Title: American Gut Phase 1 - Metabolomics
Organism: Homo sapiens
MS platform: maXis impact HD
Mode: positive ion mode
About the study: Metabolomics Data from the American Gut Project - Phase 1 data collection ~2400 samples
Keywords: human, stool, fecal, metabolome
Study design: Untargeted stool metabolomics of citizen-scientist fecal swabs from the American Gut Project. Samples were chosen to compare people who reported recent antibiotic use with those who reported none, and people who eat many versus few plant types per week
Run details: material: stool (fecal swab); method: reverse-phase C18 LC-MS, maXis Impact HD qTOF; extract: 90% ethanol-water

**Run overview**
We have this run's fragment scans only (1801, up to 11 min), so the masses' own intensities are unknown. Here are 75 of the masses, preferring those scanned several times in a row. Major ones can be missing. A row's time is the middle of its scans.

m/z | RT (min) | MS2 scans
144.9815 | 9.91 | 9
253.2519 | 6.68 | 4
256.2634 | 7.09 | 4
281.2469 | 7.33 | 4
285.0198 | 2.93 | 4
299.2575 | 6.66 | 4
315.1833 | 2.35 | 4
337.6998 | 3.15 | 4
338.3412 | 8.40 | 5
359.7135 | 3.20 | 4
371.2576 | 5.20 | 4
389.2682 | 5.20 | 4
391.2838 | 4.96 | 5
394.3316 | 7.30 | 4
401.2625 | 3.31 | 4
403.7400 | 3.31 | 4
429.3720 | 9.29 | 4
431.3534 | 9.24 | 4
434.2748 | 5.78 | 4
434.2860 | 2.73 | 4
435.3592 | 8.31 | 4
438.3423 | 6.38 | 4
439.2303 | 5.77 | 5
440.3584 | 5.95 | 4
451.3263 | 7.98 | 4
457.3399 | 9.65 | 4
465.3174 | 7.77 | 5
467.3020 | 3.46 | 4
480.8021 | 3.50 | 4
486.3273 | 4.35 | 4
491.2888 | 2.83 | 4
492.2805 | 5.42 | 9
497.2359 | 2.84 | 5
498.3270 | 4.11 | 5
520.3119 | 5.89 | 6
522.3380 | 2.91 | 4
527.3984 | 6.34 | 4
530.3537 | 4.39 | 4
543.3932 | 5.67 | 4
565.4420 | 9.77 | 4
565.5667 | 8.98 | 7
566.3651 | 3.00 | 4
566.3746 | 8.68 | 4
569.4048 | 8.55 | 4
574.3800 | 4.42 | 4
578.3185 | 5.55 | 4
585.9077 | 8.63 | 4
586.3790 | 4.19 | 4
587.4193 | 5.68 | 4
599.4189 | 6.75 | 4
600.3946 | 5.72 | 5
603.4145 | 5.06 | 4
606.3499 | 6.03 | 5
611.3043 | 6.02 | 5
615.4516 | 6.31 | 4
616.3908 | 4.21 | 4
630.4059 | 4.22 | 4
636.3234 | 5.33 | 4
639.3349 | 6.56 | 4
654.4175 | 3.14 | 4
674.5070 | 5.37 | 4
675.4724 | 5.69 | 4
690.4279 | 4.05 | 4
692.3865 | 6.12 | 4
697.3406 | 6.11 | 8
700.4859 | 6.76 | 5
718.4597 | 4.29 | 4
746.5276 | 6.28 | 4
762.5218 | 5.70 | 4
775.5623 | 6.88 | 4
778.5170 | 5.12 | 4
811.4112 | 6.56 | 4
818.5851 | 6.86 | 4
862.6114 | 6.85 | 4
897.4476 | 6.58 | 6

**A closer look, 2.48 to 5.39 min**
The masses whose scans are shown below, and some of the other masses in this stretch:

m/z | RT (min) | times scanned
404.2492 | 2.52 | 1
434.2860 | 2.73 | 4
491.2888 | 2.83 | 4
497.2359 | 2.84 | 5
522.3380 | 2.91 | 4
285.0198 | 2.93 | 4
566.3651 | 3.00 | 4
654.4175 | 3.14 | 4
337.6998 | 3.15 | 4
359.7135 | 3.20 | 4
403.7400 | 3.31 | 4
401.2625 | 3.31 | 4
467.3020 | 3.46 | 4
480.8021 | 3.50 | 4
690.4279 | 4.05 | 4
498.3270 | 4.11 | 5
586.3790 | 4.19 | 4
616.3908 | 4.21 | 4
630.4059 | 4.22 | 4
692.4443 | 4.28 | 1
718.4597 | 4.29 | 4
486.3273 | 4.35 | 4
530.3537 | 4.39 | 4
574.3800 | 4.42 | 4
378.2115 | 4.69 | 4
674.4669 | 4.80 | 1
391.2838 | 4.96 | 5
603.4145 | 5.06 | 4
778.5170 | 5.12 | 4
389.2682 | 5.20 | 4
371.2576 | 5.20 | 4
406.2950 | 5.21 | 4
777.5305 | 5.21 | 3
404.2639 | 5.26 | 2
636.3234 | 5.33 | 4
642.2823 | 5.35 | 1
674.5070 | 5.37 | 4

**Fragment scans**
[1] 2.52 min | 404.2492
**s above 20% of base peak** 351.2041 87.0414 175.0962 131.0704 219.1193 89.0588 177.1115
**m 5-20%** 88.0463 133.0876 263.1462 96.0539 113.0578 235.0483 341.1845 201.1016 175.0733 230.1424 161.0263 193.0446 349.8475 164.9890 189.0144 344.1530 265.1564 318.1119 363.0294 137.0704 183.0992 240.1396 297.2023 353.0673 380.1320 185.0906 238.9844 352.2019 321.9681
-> Small ions: 131.0704 C6H11O3+, 89.0588 C4H9O2+. Formula: undetermined. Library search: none.

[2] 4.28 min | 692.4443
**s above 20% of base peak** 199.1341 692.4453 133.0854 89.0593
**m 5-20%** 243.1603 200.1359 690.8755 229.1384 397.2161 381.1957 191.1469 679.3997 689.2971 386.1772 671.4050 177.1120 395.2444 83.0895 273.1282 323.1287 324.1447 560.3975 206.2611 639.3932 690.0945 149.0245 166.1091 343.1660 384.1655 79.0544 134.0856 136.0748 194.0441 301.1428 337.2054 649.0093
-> Small ions: 89.0593 C4H9O2+, 79.0544 C6H7+. Formula: undetermined. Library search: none.

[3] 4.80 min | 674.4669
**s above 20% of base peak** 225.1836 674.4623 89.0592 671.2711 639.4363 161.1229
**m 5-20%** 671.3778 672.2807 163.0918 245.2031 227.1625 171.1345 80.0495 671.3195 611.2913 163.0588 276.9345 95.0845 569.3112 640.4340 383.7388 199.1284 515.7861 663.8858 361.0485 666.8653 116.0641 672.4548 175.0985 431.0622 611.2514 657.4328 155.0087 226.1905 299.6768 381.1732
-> Small ions: 95.0845 C7H11+, 89.0592 C4H9O2+, 80.0495 C5H6N+. Formula: undetermined. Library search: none.

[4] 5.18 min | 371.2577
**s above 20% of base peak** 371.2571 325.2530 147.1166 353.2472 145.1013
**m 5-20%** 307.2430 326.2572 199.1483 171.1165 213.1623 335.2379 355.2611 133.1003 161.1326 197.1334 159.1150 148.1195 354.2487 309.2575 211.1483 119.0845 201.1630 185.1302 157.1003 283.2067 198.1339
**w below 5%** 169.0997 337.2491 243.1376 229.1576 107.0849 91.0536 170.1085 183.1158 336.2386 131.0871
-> The ion is C24H35O3+. Estimated probability 1.00. Likely class: Steroids and steroid derivatives. Possibly formed in the source.
Assigned peaks: 91.0536 = C7H7+; 107.0849 = C8H11+; 119.0845 = C9H11+; 133.1003 = C10H13+; 145.1013 = C11H13+; 147.1166 = C11H15+; 157.1003 = C12H13+; 161.1326 = C12H17+; 171.1165 = C13H15+; 183.1158 = C14H15+; 199.1483 = C15H19+; 201.1630 = C15H21+; 211.1483 = C16H19+; 213.1623 = C16H21+; 229.1576 = C16H21O+; 243.1376 = C16H19O2+; 283.2067 = C20H27O+ (C4H8O2 lost); 307.2430 = C23H31+ (CH2O2 + H2O lost); 309.2575 = C23H33+ (CH2O3 lost); 325.2530 = C23H33O+ (CH2O2 lost); 335.2379 = C24H31O+ (2 H2O lost); 353.2472 = C24H33O2+ (H2O lost); 371.2571 = precursor

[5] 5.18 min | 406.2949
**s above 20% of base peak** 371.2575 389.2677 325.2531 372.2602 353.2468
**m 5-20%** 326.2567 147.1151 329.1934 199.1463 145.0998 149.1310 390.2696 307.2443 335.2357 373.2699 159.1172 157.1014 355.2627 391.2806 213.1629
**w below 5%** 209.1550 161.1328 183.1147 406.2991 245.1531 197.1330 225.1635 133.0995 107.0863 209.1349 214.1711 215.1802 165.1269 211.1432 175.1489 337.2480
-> Ion C24H40NO4+, likely [M+NH4]+ of C24H36O4; structure open. Estimated probability 0.97. Likely class: Steroids and steroid derivatives.
Ranked candidates for C24H36O4 [M+NH4]+: 3,12-Diketocholanic acid, CC(CCC(=O)O)C1CCC2C3CCC4CC(=O)CCC4(C)C3CC(=O)C12C, p=45%; 3,7-Diketocholanic acid, CC(CCC(=O)O)C1CCC2C3C(=O)CC4CC(=O)CCC4(C)C3CCC12C, p=7%; not listed, p=48%
Assigned peaks: 157.1014 = C12H13+; 159.1172 = C12H15+; 161.1328 = C12H17+; 197.1330 = C15H17+; 213.1629 = C16H21+; 245.1531 = C16H21O2+; 325.2531 = C23H33O+; 335.2357 = C24H31O+; 353.2468 = C24H33O2+ (2 H2O + NH3 lost); 371.2575 = C24H35O3+ (H2O + NH3 lost); 389.2677 = C24H37O4+ (NH3 lost); 406.2991 = precursor

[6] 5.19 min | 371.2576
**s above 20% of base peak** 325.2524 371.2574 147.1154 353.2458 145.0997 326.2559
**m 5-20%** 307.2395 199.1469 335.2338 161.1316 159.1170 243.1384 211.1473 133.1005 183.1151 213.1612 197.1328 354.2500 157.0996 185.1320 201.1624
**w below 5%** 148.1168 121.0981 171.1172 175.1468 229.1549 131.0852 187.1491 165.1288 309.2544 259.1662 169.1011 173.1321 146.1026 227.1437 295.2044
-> Comes out with scan 5, and together they fit one molecule, C24H36O4, as [M+NH4]+ there and [M+H-H2O]+ here. That would make the ion C24H35O3+.
Assigned peaks: 133.1005 = C10H13+; 159.1170 = C12H15+; 161.1316 = C12H17+; 171.1172 = C13H15+; 175.1468 = C13H19+; 185.1320 = C14H17+; 197.1328 = C15H17+; 199.1469 = C15H19+; 201.1624 = C15H21+; 211.1473 = C16H19+; 243.1384 = C16H19O2+; 325.2524 = C23H33O+ (CH2O2 lost); 353.2458 = C24H33O2+ (H2O lost); 371.2574 = precursor

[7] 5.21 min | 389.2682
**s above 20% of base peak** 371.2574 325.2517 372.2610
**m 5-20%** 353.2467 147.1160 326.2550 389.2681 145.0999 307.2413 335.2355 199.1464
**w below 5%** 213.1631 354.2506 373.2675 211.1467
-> Appears at about the same time as scan 5, and together they fit one molecule, C24H36O4, as [M+NH4]+ there and [M+H]+ here. That would make the ion C24H37O4+.
Assigned peaks: 145.0999 = C11H13+; 147.1160 = C11H15+; 213.1631 = C16H21+; 307.2413 = C23H31+; 325.2517 = C23H33O+ (CH2O2 + H2O lost); 335.2355 = C24H31O+ (3 H2O lost); 353.2467 = C24H33O2+ (2 H2O lost); 371.2574 = C24H35O3+ (H2O lost); 389.2681 = precursor

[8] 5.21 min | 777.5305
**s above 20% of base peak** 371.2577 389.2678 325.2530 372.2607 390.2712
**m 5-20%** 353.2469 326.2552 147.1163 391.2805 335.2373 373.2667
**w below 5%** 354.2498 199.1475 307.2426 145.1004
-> Comes out with scan 5, and the two masses fit one molecule, C24H36O4, as [M+NH4]+ there and [2M+H]+ here. That would make the ion C48H73O8+.
Assigned peaks: 145.1004 = C11H13+; 147.1163 = C11H15+; 199.1475 = C15H19+; 307.2426 = C23H31+; 325.2530 = C23H33O+; 335.2373 = C24H31O+; 353.2469 = C24H33O2+; 371.2577 = C24H35O3+; 389.2678 = C24H37O4+

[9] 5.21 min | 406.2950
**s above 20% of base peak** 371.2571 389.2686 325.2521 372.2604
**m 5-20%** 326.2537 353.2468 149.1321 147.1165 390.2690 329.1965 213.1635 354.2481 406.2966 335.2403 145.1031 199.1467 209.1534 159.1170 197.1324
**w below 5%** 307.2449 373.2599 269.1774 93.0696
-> Ion C24H40NO4+, likely [M+NH4]+ of C24H36O4; structure open. Estimated probability 0.98. Likely class: Steroids and steroid derivatives.
Ranked candidates for C24H36O4 [M+NH4]+: 3,12-Diketocholanic acid, CC(CCC(=O)O)C1CCC2C3CCC4CC(=O)CCC4(C)C3CC(=O)C12C, p=40%; 3,7-Diketocholanic acid, CC(CCC(=O)O)C1CCC2C3C(=O)CC4CC(=O)CCC4(C)C3CCC12C, p=3%; not listed, p=57%
Assigned peaks: 147.1165 = C11H15+; 149.1321 = C11H17+; 159.1170 = C12H15+; 197.1324 = C15H17+; 199.1467 = C15H19+; 209.1534 = C13H21O2+; 213.1635 = C16H21+; 325.2521 = C23H33O+; 353.2468 = C24H33O2+ (2 H2O + NH3 lost); 371.2571 = C24H35O3+ (H2O + NH3 lost); 389.2686 = C24H37O4+ (NH3 lost); 406.2966 = precursor

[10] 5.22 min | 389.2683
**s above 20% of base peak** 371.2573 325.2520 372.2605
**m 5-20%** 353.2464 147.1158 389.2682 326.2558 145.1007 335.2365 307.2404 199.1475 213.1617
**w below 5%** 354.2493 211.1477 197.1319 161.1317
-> Appears at about the same time as scan 5, and the two masses fit one molecule, C24H36O4, as [M+NH4]+ there and [M+H]+ here. The ion is then C24H37O4+.
Assigned peaks: 145.1007 = C11H13+; 147.1158 = C11H15+; 199.1475 = C15H19+; 307.2404 = C23H31+; 325.2520 = C23H33O+ (CH2O2 + H2O lost); 335.2365 = C24H31O+ (3 H2O lost); 353.2464 = C24H33O2+ (2 H2O lost); 371.2573 = C24H35O3+ (H2O lost); 389.2682 = precursor

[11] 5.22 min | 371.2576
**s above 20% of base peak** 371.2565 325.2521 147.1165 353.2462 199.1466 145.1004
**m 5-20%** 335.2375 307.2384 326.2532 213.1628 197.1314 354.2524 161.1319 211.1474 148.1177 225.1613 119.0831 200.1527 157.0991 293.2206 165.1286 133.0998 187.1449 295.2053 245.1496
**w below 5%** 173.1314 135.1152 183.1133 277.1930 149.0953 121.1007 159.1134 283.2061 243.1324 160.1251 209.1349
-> Elutes with scan 5, and together they fit one molecule, C24H36O4, as [M+NH4]+ there and [M+H-H2O]+ here. That would make the ion C24H35O3+.
Assigned peaks: 121.1007 = C9H13+; 145.1004 = C11H13+; 147.1165 = C11H15+; 149.0953 = C10H13O+; 161.1319 = C12H17+; 173.1314 = C13H17+; 197.1314 = C15H17+; 199.1466 = C15H19+; 211.1474 = C16H19+; 213.1628 = C16H21+; 277.1930 = C21H25+; 283.2061 = C20H27O+ (C4H8O2 lost); 295.2053 = C21H27O+ (C3H8O2 lost); 325.2521 = C23H33O+ (CH2O2 lost); 335.2375 = C24H31O+ (2 H2O lost); 353.2462 = C24H33O2+ (H2O lost); 371.2565 = precursor

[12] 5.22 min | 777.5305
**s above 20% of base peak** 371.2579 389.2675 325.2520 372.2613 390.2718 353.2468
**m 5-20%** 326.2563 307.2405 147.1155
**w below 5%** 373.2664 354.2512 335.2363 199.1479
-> Elutes with scan 5, and together they fit one molecule, C24H36O4, as [M+NH4]+ there and [2M+H]+ here. The ion is then C48H73O8+.
Assigned peaks: 147.1155 = C11H15+; 307.2405 = C23H31+; 325.2520 = C23H33O+; 353.2468 = C24H33O2+; 371.2579 = C24H35O3+; 389.2675 = C24H37O4+

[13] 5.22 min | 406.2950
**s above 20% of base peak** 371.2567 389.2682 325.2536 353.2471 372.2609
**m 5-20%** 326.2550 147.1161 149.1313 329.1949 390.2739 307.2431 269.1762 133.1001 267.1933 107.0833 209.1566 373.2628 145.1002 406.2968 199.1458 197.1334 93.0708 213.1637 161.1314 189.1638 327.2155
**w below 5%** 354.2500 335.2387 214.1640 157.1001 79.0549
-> The ion is C24H40NO4+. Estimated probability 1.00. Likely class: Steroids and steroid derivatives.
Assigned peaks: 133.1001 = C10H13+; 145.1002 = C11H13+; 147.1161 = C11H15+; 149.1313 = C11H17+; 161.1314 = C12H17+; 189.1638 = C14H21+; 213.1637 = C16H21+; 267.1933 = C16H27O3+; 307.2431 = C23H31+; 325.2536 = C23H33O+; 353.2471 = C24H33O2+ (2 H2O + NH3 lost); 371.2567 = C24H35O3+ (H2O + NH3 lost); 389.2682 = C24H37O4+ (NH3 lost); 406.2968 = precursor

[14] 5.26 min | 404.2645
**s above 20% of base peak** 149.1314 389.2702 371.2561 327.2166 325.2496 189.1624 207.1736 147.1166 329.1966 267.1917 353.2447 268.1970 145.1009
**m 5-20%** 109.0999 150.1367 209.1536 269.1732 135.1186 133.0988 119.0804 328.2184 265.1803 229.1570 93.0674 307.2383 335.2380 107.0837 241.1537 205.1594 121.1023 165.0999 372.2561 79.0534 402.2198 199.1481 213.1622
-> Ion C20H38NO7+, likely [M+NH4]+ of C20H34O7; structure open. Estimated probability 0.95.
Assigned peaks: 79.0534 = C6H7+; 145.1009 = C11H13+; 147.1166 = C11H15+; 149.1314 = C11H17+; 189.1624 = C14H21+; 199.1481 = C15H19+; 205.1594 = C14H21O+; 207.1736 = C14H23O+; 209.1536 = C13H21O2+; 213.1622 = C16H21+; 269.1732 = C15H25O4+; 327.2166 = C18H31O5+ (C2H7NO2 lost); 329.1966 = C17H29O6+ (C3H9NO lost)

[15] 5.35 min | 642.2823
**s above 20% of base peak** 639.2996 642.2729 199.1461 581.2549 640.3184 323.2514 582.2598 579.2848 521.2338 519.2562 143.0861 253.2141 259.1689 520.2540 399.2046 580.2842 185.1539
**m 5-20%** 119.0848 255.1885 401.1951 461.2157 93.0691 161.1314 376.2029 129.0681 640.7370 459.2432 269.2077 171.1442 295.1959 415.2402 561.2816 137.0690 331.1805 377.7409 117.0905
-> Precursor loses C2H4O2 to 582.2598. Small ions: 161.1314 C12H17+, 143.0861 C11H11+, 119.0848 C9H11+, 93.0691 C7H9+. Formula: undetermined. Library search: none.

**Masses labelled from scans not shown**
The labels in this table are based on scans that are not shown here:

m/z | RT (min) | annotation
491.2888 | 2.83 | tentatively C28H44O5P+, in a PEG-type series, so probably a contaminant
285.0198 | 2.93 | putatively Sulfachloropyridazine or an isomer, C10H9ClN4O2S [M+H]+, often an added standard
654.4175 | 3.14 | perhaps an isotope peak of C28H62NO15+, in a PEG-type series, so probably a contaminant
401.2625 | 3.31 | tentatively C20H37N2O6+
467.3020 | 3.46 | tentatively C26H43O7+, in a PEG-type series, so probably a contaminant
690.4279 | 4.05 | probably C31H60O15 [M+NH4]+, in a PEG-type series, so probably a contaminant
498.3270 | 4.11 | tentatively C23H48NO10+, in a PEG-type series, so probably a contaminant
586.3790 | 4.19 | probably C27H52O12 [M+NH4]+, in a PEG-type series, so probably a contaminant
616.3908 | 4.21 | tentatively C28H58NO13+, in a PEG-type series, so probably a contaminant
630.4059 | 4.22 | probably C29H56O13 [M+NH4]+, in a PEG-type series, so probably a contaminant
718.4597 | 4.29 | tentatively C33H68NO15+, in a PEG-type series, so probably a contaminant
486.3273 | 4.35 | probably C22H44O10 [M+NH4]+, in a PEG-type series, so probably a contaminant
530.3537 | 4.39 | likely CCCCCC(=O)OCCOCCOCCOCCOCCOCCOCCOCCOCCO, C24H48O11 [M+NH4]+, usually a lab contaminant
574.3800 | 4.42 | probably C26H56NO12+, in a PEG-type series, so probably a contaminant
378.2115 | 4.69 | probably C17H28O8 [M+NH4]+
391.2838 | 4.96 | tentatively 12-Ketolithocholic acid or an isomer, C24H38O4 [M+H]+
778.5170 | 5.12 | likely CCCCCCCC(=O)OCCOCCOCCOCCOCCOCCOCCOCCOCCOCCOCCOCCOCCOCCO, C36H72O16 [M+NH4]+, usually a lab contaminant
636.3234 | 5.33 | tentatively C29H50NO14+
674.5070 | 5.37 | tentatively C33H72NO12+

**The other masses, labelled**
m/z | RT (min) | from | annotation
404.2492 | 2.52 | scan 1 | unknown
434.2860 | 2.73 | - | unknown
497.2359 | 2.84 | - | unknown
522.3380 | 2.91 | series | probably an ethoxylated polymer, in a series with steps of C2H4O
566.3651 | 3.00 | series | probably an ethoxylated polymer, in a series with steps of C2H4O
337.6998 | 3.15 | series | probably an ethoxylated polymer, in a series with steps of C2H4O
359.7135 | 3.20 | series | probably an ethoxylated polymer, in a series with steps of C2H4O
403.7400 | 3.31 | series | probably an ethoxylated polymer, in a series with steps of C2H4O
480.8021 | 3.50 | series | probably an ethoxylated polymer, in a series with steps of C2H4O
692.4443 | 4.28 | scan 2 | unknown
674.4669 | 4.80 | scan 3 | unknown
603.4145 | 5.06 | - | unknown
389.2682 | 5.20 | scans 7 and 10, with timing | probably [M+H]+ of the molecule that gives 406.2950 (C24H36O4)
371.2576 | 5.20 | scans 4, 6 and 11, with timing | probably [M+H-H2O]+ of the molecule that gives 406.2950 (C24H36O4)
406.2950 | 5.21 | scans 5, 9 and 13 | probably C24H36O4 [M+NH4]+
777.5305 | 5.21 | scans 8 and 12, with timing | probably [2M+H]+ of the molecule that gives 406.2950 (C24H36O4)
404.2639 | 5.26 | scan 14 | probably C20H34O7 [M+NH4]+
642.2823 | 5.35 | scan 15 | unknown

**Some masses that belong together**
- At 5.21 min, 4 masses probably come from one molecule, C24H36O4: 406.2950 [M+NH4]+, 389.2682 [M+H]+, 371.2576 [M+H-H2O]+ and 777.5305 [2M+H]+.